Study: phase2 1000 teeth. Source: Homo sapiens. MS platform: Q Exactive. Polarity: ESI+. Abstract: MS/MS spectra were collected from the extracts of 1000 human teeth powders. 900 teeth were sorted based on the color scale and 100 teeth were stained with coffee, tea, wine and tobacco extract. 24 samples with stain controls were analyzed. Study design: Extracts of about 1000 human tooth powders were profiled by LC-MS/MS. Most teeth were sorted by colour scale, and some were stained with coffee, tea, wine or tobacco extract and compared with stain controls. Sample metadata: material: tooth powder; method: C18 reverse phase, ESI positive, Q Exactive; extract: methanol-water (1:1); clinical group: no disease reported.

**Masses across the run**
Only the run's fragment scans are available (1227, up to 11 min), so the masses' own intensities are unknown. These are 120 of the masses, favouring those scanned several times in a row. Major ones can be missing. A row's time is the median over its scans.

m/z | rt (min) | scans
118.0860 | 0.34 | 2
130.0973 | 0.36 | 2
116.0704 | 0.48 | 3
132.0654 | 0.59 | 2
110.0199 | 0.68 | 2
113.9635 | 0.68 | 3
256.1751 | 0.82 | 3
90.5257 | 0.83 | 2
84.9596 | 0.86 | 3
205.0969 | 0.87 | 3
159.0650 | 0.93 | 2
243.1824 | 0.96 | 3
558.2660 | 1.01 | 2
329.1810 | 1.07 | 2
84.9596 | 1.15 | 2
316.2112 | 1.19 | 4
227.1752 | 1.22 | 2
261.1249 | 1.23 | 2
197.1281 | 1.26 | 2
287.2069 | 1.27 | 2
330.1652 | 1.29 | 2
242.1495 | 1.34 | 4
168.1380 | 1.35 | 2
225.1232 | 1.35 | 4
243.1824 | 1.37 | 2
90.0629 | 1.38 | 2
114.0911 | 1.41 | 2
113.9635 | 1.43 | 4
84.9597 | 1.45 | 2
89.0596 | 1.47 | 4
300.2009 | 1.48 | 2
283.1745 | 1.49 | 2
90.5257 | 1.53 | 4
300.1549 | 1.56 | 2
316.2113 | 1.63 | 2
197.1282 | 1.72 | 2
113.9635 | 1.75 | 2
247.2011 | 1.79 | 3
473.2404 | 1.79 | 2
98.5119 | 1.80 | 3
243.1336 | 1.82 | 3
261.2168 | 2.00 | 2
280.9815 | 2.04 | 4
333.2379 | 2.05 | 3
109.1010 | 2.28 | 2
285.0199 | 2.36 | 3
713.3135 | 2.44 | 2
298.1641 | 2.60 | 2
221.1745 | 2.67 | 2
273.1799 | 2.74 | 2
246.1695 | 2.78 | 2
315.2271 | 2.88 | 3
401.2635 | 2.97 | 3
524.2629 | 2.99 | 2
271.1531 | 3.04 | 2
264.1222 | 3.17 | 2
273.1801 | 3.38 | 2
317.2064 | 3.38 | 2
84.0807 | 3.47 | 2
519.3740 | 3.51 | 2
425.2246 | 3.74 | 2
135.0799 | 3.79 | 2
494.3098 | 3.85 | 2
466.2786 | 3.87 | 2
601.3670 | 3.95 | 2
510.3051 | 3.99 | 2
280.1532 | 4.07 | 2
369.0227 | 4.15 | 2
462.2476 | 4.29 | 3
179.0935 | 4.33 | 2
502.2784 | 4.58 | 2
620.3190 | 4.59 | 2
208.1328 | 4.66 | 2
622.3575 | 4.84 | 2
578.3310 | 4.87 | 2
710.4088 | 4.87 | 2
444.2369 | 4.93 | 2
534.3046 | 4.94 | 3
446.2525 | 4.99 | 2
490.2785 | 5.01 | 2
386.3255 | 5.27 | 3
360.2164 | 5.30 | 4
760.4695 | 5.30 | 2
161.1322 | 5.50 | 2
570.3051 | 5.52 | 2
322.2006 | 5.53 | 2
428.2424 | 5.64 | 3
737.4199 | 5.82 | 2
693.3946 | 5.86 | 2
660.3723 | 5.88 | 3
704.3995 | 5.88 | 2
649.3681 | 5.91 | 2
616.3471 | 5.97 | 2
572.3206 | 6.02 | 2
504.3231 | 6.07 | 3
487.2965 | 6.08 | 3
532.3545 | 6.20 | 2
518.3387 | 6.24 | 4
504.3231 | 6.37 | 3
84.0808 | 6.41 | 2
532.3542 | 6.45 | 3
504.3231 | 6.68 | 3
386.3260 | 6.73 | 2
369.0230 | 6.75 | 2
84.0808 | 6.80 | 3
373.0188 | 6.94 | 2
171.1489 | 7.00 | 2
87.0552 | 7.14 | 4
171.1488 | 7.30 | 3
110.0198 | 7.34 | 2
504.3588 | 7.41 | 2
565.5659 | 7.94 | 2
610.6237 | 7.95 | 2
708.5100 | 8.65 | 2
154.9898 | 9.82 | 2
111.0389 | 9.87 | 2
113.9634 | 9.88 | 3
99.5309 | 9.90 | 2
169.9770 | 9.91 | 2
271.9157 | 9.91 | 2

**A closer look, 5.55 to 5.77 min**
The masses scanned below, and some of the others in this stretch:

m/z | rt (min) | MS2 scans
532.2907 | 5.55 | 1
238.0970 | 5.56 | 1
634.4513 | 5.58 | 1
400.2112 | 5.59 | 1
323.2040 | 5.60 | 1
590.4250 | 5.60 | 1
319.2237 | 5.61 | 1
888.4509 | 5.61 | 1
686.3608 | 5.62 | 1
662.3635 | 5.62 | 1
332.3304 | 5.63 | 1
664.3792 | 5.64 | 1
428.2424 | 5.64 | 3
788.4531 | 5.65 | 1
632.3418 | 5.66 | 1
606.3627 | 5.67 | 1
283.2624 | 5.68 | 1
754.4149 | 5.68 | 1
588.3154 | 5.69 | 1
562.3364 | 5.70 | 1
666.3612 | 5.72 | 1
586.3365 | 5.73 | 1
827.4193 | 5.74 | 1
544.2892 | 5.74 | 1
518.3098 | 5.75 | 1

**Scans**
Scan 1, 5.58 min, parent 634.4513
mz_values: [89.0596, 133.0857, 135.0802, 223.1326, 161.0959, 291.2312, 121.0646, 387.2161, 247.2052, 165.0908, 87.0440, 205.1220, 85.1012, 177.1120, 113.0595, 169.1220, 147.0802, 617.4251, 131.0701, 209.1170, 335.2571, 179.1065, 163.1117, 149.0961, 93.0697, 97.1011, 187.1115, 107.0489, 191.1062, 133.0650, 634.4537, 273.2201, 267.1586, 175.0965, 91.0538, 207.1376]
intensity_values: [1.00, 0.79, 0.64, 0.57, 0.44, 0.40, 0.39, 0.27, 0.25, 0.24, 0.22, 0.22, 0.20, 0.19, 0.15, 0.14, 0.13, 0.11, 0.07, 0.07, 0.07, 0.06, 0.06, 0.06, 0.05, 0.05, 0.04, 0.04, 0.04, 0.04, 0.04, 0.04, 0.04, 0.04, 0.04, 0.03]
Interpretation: C33H60O10, [M+NH4]+: Nonoxynol-9 or an isomer (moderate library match). CCCCCCCCCc1ccc(OCCOCCOCCOCCOCCOCCOCCOCCOCCO)cc1.
Assigned peaks:
85.1012 C6H13+
87.0440 C4H7O2+
89.0596 C4H9O2+
91.0538 C7H7+
93.0697 C7H9+
121.0646 C8H9O+
131.0701 C6H11O3+
133.0857 C6H13O3+
135.0802 C9H11O+
147.0802 C10H11O+
149.0961 C10H13O+
163.1117 C11H15O+
165.0908 C10H13O2+
175.0965 C8H15O4+
177.1120 C8H17O4+
191.1062 C12H15O2+
209.1170 C12H17O3+
247.2052 C17H27O+
273.2201 C19H29O+
291.2312 C19H31O2+
335.2571 C21H35O3+
617.4251 C33H61O10+ (NH3 lost)
634.4537 C33H64NO10+ precursor

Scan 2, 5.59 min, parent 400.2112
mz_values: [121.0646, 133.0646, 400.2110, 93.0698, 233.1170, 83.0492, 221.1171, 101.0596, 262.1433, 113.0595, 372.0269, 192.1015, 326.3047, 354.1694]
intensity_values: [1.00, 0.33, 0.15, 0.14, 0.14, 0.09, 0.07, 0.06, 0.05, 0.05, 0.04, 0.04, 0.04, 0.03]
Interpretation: Ion formula probably C23H30NO5+.
Assigned peaks:
83.0492 C5H7O+
93.0698 C7H9+
101.0596 C5H9O2+
113.0595 C6H9O2+
121.0646 C8H9O+
133.0646 C9H9O+
192.1015 C11H14NO2+
221.1171 C13H17O3+
233.1170 C14H17O3+
262.1433 C15H20NO3+
400.2110 C23H30NO5+ precursor

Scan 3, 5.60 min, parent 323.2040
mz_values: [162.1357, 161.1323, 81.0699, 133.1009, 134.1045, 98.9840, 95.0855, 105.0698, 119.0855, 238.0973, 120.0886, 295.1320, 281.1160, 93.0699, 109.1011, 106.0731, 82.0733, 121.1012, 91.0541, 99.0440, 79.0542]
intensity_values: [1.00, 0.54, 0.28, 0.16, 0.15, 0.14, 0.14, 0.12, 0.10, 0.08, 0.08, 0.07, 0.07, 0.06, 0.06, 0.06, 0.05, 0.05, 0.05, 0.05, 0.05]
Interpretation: Ion C18H28NO4+, likely [M+NH4]+ of C18H24O4; structure open. What was isolated is the M+1 isotope of that ion.

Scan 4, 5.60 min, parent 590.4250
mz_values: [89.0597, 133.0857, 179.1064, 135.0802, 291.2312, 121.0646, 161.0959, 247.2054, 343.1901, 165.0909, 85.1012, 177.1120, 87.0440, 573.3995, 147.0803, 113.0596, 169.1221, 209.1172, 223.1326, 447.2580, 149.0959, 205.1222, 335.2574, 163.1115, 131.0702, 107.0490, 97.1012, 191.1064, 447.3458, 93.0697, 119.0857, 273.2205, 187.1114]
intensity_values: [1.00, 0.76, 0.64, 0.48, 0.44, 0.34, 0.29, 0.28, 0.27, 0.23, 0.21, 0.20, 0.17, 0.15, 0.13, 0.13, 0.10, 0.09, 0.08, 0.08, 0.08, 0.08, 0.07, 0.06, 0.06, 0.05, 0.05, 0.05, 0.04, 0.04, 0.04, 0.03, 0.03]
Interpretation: Tentatively CCCCCCCCCc1ccc(OCCOCCOCCOCCOCCOCCOCCOCCO)cc1 or a related isomer (C31H56O9, [M+NH4]+).
Ranked candidates for C31H56O9 [M+NH4]+:
CCCCCCCCCc1ccc(OCCOCCOCCOCCOCCOCCOCCOCCO)cc1 30%
CCCCCCC(C)(C)c1ccc(OCCOCCOCCOCCOCCOCCOCCOCCO)cc1 20%
other 50%
Assigned peaks:
85.1012 C6H13+
87.0440 C4H7O2+
97.1012 C7H13+
107.0490 C7H7O+
113.0596 C6H9O2+
121.0646 C8H9O+
131.0702 C6H11O3+
135.0802 C9H11O+
147.0803 C10H11O+
149.0959 C10H13O+
161.0959 C11H13O+
163.1115 C11H15O+
165.0909 C10H13O2+
169.1221 C10H17O2+
179.1064 C11H15O2+
191.1064 C12H15O2+
205.1222 C13H17O2+
209.1172 C12H17O3+
223.1326 C13H19O3+
247.2054 C17H27O+
291.2312 C19H31O2+
447.2580 C22H39O9+
573.3995 C31H57O9+ (NH3 lost)

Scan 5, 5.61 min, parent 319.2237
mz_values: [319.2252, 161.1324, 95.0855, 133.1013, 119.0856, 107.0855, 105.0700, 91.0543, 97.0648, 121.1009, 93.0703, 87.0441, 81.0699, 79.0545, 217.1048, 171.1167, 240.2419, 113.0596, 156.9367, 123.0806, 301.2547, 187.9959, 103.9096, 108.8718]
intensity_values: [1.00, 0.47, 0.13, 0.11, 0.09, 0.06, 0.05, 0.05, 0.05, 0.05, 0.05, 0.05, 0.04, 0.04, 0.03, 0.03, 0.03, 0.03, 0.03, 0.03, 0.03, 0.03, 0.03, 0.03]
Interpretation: The ion is C18H32NaO3+. Another ion of the same compound would help confirm this.
Assigned peaks:
79.0545 C6H7+
81.0699 C6H9+
87.0441 C4H7O2+
91.0543 C7H7+
93.0703 C7H9+
95.0855 C7H11+
97.0648 C6H9O+
105.0700 C8H9+
107.0855 C8H11+
113.0596 C6H9O2+
119.0856 C9H11+
121.1009 C9H13+
123.0806 C8H11O+
133.1013 C10H13+
161.1324 C12H17+
171.1167 C13H15+
319.2252 C18H32NaO3+ precursor

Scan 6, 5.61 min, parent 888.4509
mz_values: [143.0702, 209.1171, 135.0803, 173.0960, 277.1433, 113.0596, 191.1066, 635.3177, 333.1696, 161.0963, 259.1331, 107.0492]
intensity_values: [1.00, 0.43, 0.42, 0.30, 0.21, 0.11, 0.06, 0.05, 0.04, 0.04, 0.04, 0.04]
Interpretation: Ion C50H66NO13+, likely [M+NH4]+ of C50H62O13; structure open.
Ranked candidates for C50H62O13 [M+NH4]+:
C=C(C)C(=O)OCC(O)COc1ccc(C(C)(C)c2ccc(OCC(O)COCC(O)COc3ccc(C(C)(C)c4ccc(OCC(O)COC(=O)C(=C)C)cc4)cc3)cc2)cc1 (in silico) 16%
CC=CC(=O)OCC(O)COc1ccc(C(C)(C)c2ccc(OCC(O)COCC(O)COc3ccc(C(C)(C)c4ccc(OCC(O)COC(=O)C=CC)cc4)cc3)cc2)cc1 (in silico) 5%
other 79%
Assigned peaks:
113.0596 C6H9O2+
135.0803 C9H11O+
143.0702 C7H11O3+
173.0960 C12H13O+
191.1066 C12H15O2+
209.1171 C12H17O3+
277.1433 C16H21O4+
333.1696 C19H25O5+

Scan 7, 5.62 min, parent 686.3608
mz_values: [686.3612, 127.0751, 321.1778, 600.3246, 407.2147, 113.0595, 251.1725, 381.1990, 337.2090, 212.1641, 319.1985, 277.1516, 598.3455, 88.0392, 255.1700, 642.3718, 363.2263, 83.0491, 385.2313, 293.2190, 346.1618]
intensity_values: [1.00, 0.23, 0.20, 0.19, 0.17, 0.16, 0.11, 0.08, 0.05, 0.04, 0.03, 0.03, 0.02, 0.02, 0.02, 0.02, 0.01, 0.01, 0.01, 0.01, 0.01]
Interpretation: By mass alone: 127.0751 C7H11O2+, 113.0595 C6H9O2+, 88.0392 C3H6NO2+.

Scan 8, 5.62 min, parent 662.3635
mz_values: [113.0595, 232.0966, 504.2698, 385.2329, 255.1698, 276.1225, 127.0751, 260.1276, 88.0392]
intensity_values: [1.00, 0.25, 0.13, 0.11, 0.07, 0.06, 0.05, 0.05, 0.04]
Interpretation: By mass alone: 127.0751 C7H11O2+, 113.0595 C6H9O2+. Ranked ion formulas (unconfirmed): C34H52N3O10+, score 0.23.

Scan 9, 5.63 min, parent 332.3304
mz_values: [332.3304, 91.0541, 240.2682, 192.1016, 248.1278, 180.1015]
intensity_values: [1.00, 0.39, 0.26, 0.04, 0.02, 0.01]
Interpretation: [M]+ of C23H42N: Benzyl-dimethyl-tetradecylammonium, CCCCCCCCCCCCCC[N+](C)(C)Cc1ccccc1, or an isomer much like it.
Assigned peaks:
91.0541 C7H7+
240.2682 C16H34N+ (C7H8 lost)
332.3304 C23H42N+ precursor

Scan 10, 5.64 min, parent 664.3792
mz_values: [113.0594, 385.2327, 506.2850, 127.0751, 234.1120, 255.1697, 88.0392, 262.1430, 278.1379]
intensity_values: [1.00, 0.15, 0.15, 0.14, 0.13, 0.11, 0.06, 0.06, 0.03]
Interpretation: By mass alone: 127.0751 C7H11O2+, 113.0594 C6H9O2+, 88.0392 C3H6NO2+. Ranked ion formulas (unconfirmed): C34H54N3O10+, score 0.31.

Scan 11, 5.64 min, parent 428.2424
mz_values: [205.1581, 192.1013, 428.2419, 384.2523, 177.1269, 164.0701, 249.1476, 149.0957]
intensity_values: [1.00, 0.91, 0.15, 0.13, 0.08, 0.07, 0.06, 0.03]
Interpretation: The ion is C25H34NO5+.
Ranked candidates for C25H33NO5 [M+H]+:
CC1=CCCC2(C)OC2C2OC(=O)C(CN(C)CC(=O)OCc3ccccc3)C2CC1 10%
CC1CCCC2(C)CC3OC(=O)C(CN(C)CC4COc5ccccc5O4)C3C3OC132 (in silico) 4%
COc1ccc(C(=O)CN(C)CC2C(=O)OC3CC4(C)CCCC(C)C45OC5C32)cc1 (in silico) 3%
other 83%
Assigned peaks:
164.0701 C9H10NO2+
177.1269 C12H17O+
192.1013 C11H14NO2+
205.1581 C14H21O+
249.1476 C15H21O3+
384.2523 C24H34NO3+ (CO2 lost)
428.2419 C25H34NO5+ precursor

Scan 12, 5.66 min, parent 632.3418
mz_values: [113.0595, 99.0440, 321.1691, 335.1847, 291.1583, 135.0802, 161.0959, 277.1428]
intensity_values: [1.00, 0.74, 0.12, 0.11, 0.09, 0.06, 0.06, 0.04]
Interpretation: Ion C34H50NO10+, likely [M+NH4]+ of C34H46O10; structure open.
Ranked candidates for C34H46O10 [M+NH4]+:
C=CC(=O)OCCOCCOCCOc1ccc(C(C)(C)c2ccc(OCCOCCOCCOC(=O)C(=C)C)cc2)cc1 (in silico) 16%
other 84%
Assigned peaks:
99.0440 C5H7O2+
113.0595 C6H9O2+
135.0802 C9H11O+
161.0959 C11H13O+
291.1583 C17H23O4+
321.1691 C18H25O5+
335.1847 C19H27O5+

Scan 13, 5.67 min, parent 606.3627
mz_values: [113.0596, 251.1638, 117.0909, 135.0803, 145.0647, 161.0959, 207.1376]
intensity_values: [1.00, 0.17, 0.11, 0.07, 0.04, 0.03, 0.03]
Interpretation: Ion C33H52NO9+, likely [M+NH4]+ of C33H48O9; structure open.
Ranked candidates for C33H48O9 [M+NH4]+:
C=C(C)C(=O)OCCOCCOCCOc1ccc(C(C)(C)c2ccc(OCCOCCOCCOCC)cc2)cc1 (in silico) 9%
C=C(C)C(=O)OCCOCCOCCOCCOc1ccc(C(C)(C)c2ccc(OCCOCCOCC)cc2)cc1 (in silico) 4%
other 87%
Assigned peaks:
113.0596 C6H9O2+
117.0909 C6H13O2+
135.0803 C9H11O+
145.0647 C10H9O+
251.1638 C15H23O3+

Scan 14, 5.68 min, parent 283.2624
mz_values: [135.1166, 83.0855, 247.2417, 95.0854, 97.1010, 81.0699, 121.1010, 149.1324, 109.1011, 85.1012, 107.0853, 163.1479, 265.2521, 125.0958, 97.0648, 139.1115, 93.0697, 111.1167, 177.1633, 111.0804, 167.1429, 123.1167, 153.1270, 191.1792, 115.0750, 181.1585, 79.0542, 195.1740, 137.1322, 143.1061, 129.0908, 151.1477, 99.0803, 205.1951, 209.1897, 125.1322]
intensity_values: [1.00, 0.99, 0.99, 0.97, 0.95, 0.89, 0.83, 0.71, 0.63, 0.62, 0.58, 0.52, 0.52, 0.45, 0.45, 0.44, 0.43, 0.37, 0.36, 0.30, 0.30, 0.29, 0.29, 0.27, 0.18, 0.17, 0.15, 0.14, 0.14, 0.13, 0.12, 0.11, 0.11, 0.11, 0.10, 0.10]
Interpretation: The ion is C18H35O2+.
Assigned peaks:
79.0542 C6H7+
81.0699 C6H9+
83.0855 C6H11+
85.1012 C6H13+
93.0697 C7H9+
95.0854 C7H11+
97.0648 C6H9O+
97.1010 C7H13+
99.0803 C6H11O+
107.0853 C8H11+
109.1011 C8H13+
111.0804 C7H11O+
111.1167 C8H15+
115.0750 C6H11O2+
121.1010 C9H13+
123.1167 C9H15+
125.0958 C8H13O+
125.1322 C9H17+
129.0908 C7H13O2+
135.1166 C10H15+
137.1322 C10H17+
139.1115 C9H15O+
143.1061 C8H15O2+
149.1324 C11H17+
151.1477 C11H19+
153.1270 C10H17O+
167.1429 C11H19O+
181.1585 C12H21O+
195.1740 C13H23O+ (C5H12O lost)
205.1951 C15H25+
209.1897 C14H25O+ (C4H10O lost)
247.2417 C18H31+ (2 H2O lost)
265.2521 C18H33O+ (H2O lost)

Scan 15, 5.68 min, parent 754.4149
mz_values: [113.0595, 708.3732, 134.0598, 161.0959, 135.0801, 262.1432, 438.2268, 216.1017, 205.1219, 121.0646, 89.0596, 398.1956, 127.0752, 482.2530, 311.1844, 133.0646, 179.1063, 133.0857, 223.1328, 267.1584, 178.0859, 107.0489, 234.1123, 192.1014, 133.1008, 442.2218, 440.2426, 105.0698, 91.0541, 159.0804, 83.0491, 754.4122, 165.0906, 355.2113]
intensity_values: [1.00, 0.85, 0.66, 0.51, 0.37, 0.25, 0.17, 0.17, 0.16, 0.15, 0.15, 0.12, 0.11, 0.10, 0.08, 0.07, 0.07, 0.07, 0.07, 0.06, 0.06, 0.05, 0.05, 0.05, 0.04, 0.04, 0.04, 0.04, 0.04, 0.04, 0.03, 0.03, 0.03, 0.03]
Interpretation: Neutral losses: C2H6O to 708.3732. Ranked ion formulas (unconfirmed): C42H60NO11+, score 0.53. If right, neutral C42H59NO11, [M+H]+. Assuming C42H60NO11+: fragments: 708.3732 C40H54NO10+, 482.2530 C28H36NO6+, 442.2218 C25H32NO6+, 438.2268 C26H32NO5+, 398.1956 C23H28NO5+, 311.1844 C17H27O5+, 267.1584 C15H23O4+, 262.1432 C15H20NO3+, 234.1123 C13H16NO3+, 223.1328 C13H19O3+, 216.1017 C13H14NO2+, 205.1219 C13H17O2+, 192.1014 C11H14NO2+, 179.1063 C11H15O2+, 178.0859 C10H12NO2+, 161.0959 C11H13O+, 135.0801 C9H11O+, 134.0598 C8H8NO+, 133.1008 C10H13+, 133.0646 C9H9O+, 127.0752 C7H11O2+, 121.0646 C8H9O+, 113.0595 C6H9O2+, 107.0489 C7H7O+.

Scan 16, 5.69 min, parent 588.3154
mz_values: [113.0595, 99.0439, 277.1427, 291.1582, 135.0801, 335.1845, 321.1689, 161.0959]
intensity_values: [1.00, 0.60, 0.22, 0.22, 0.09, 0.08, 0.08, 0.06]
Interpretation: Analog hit: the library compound | C=C(C)C(=O)OCCOCCOCCOc1ccc(C(C)(C)c2ccc(OCCOCCOCCOC(=O)C(=C)C)cc2)cc1 | [M+NH4]+ | delta -58.0419 | -C3H6O. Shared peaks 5, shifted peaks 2. So [M+NH4]+ of C32H42O9. Treat the relationship as a lead only.
Assigned peaks:
99.0439 C5H7O2+
113.0595 C6H9O2+
135.0801 C9H11O+
161.0959 C11H13O+
277.1427 C16H21O4+
291.1582 C17H23O4+
321.1689 C18H25O5+
335.1845 C19H27O5+

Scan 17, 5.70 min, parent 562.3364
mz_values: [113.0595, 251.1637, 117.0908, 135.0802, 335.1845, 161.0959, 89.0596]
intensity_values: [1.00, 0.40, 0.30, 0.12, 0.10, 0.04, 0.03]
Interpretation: The ion is C31H48NO8+.
Assigned peaks:
113.0595 C6H9O2+
117.0908 C6H13O2+
135.0802 C9H11O+
161.0959 C11H13O+
251.1637 C15H23O3+
335.1845 C19H27O5+

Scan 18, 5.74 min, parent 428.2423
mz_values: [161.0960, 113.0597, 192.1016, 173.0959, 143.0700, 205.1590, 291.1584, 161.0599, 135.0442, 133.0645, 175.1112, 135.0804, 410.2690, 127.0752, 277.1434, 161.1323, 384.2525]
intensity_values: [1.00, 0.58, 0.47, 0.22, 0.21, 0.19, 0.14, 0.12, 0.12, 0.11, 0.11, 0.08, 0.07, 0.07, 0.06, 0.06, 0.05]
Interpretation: The ion is C25H34NO5+.
Assigned peaks:
113.0597 C6H9O2+
127.0752 C7H11O2+
133.0645 C9H9O+
135.0442 C8H7O2+
135.0804 C9H11O+
143.0700 C7H11O3+
161.0599 C10H9O2+
161.0960 C11H13O+
161.1323 C12H17+
173.0959 C12H13O+
175.1112 C12H15O+
192.1016 C11H14NO2+
205.1590 C14H21O+
277.1434 C16H21O4+
291.1584 C17H23O4+
384.2525 C24H34NO3+ (CO2 lost)

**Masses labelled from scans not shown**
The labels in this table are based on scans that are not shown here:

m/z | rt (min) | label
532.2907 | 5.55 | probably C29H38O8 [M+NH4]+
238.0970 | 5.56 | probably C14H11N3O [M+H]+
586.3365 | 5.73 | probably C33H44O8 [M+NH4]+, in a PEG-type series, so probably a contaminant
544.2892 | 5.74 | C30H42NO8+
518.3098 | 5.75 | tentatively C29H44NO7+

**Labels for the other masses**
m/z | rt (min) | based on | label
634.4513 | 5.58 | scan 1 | tentatively Nonoxynol-9 or an isomer, C33H60O10 [M+NH4]+, usually a lab contaminant
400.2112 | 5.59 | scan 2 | tentatively C23H30NO5+
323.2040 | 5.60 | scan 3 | perhaps an isotope peak of C18H28NO4+
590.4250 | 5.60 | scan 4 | tentatively CCCCCCCCCc1ccc(OCCOCCOCCOCCOCCOCCOCCOCCO)cc1 or an isomer, C31H56O9 [M+NH4]+, usually a lab contaminant
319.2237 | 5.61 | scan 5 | probably C18H32NaO3+
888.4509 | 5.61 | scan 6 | probably C50H62O13 [M+NH4]+
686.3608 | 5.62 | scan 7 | no label
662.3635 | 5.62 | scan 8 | no label
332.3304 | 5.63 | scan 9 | Benzyl-dimethyl-tetradecylammonium or an isomer, C23H42N [M]+, usually a lab contaminant
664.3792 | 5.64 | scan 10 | no label
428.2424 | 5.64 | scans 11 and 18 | C25H34NO5+
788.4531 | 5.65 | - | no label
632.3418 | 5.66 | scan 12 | probably C34H46O10 [M+NH4]+
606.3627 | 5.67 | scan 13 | probably C33H48O9 [M+NH4]+
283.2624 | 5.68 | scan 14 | C18H35O2+
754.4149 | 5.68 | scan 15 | no label
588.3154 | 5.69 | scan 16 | probably C32H42O9 [M+NH4]+
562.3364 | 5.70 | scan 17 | C31H48NO8+
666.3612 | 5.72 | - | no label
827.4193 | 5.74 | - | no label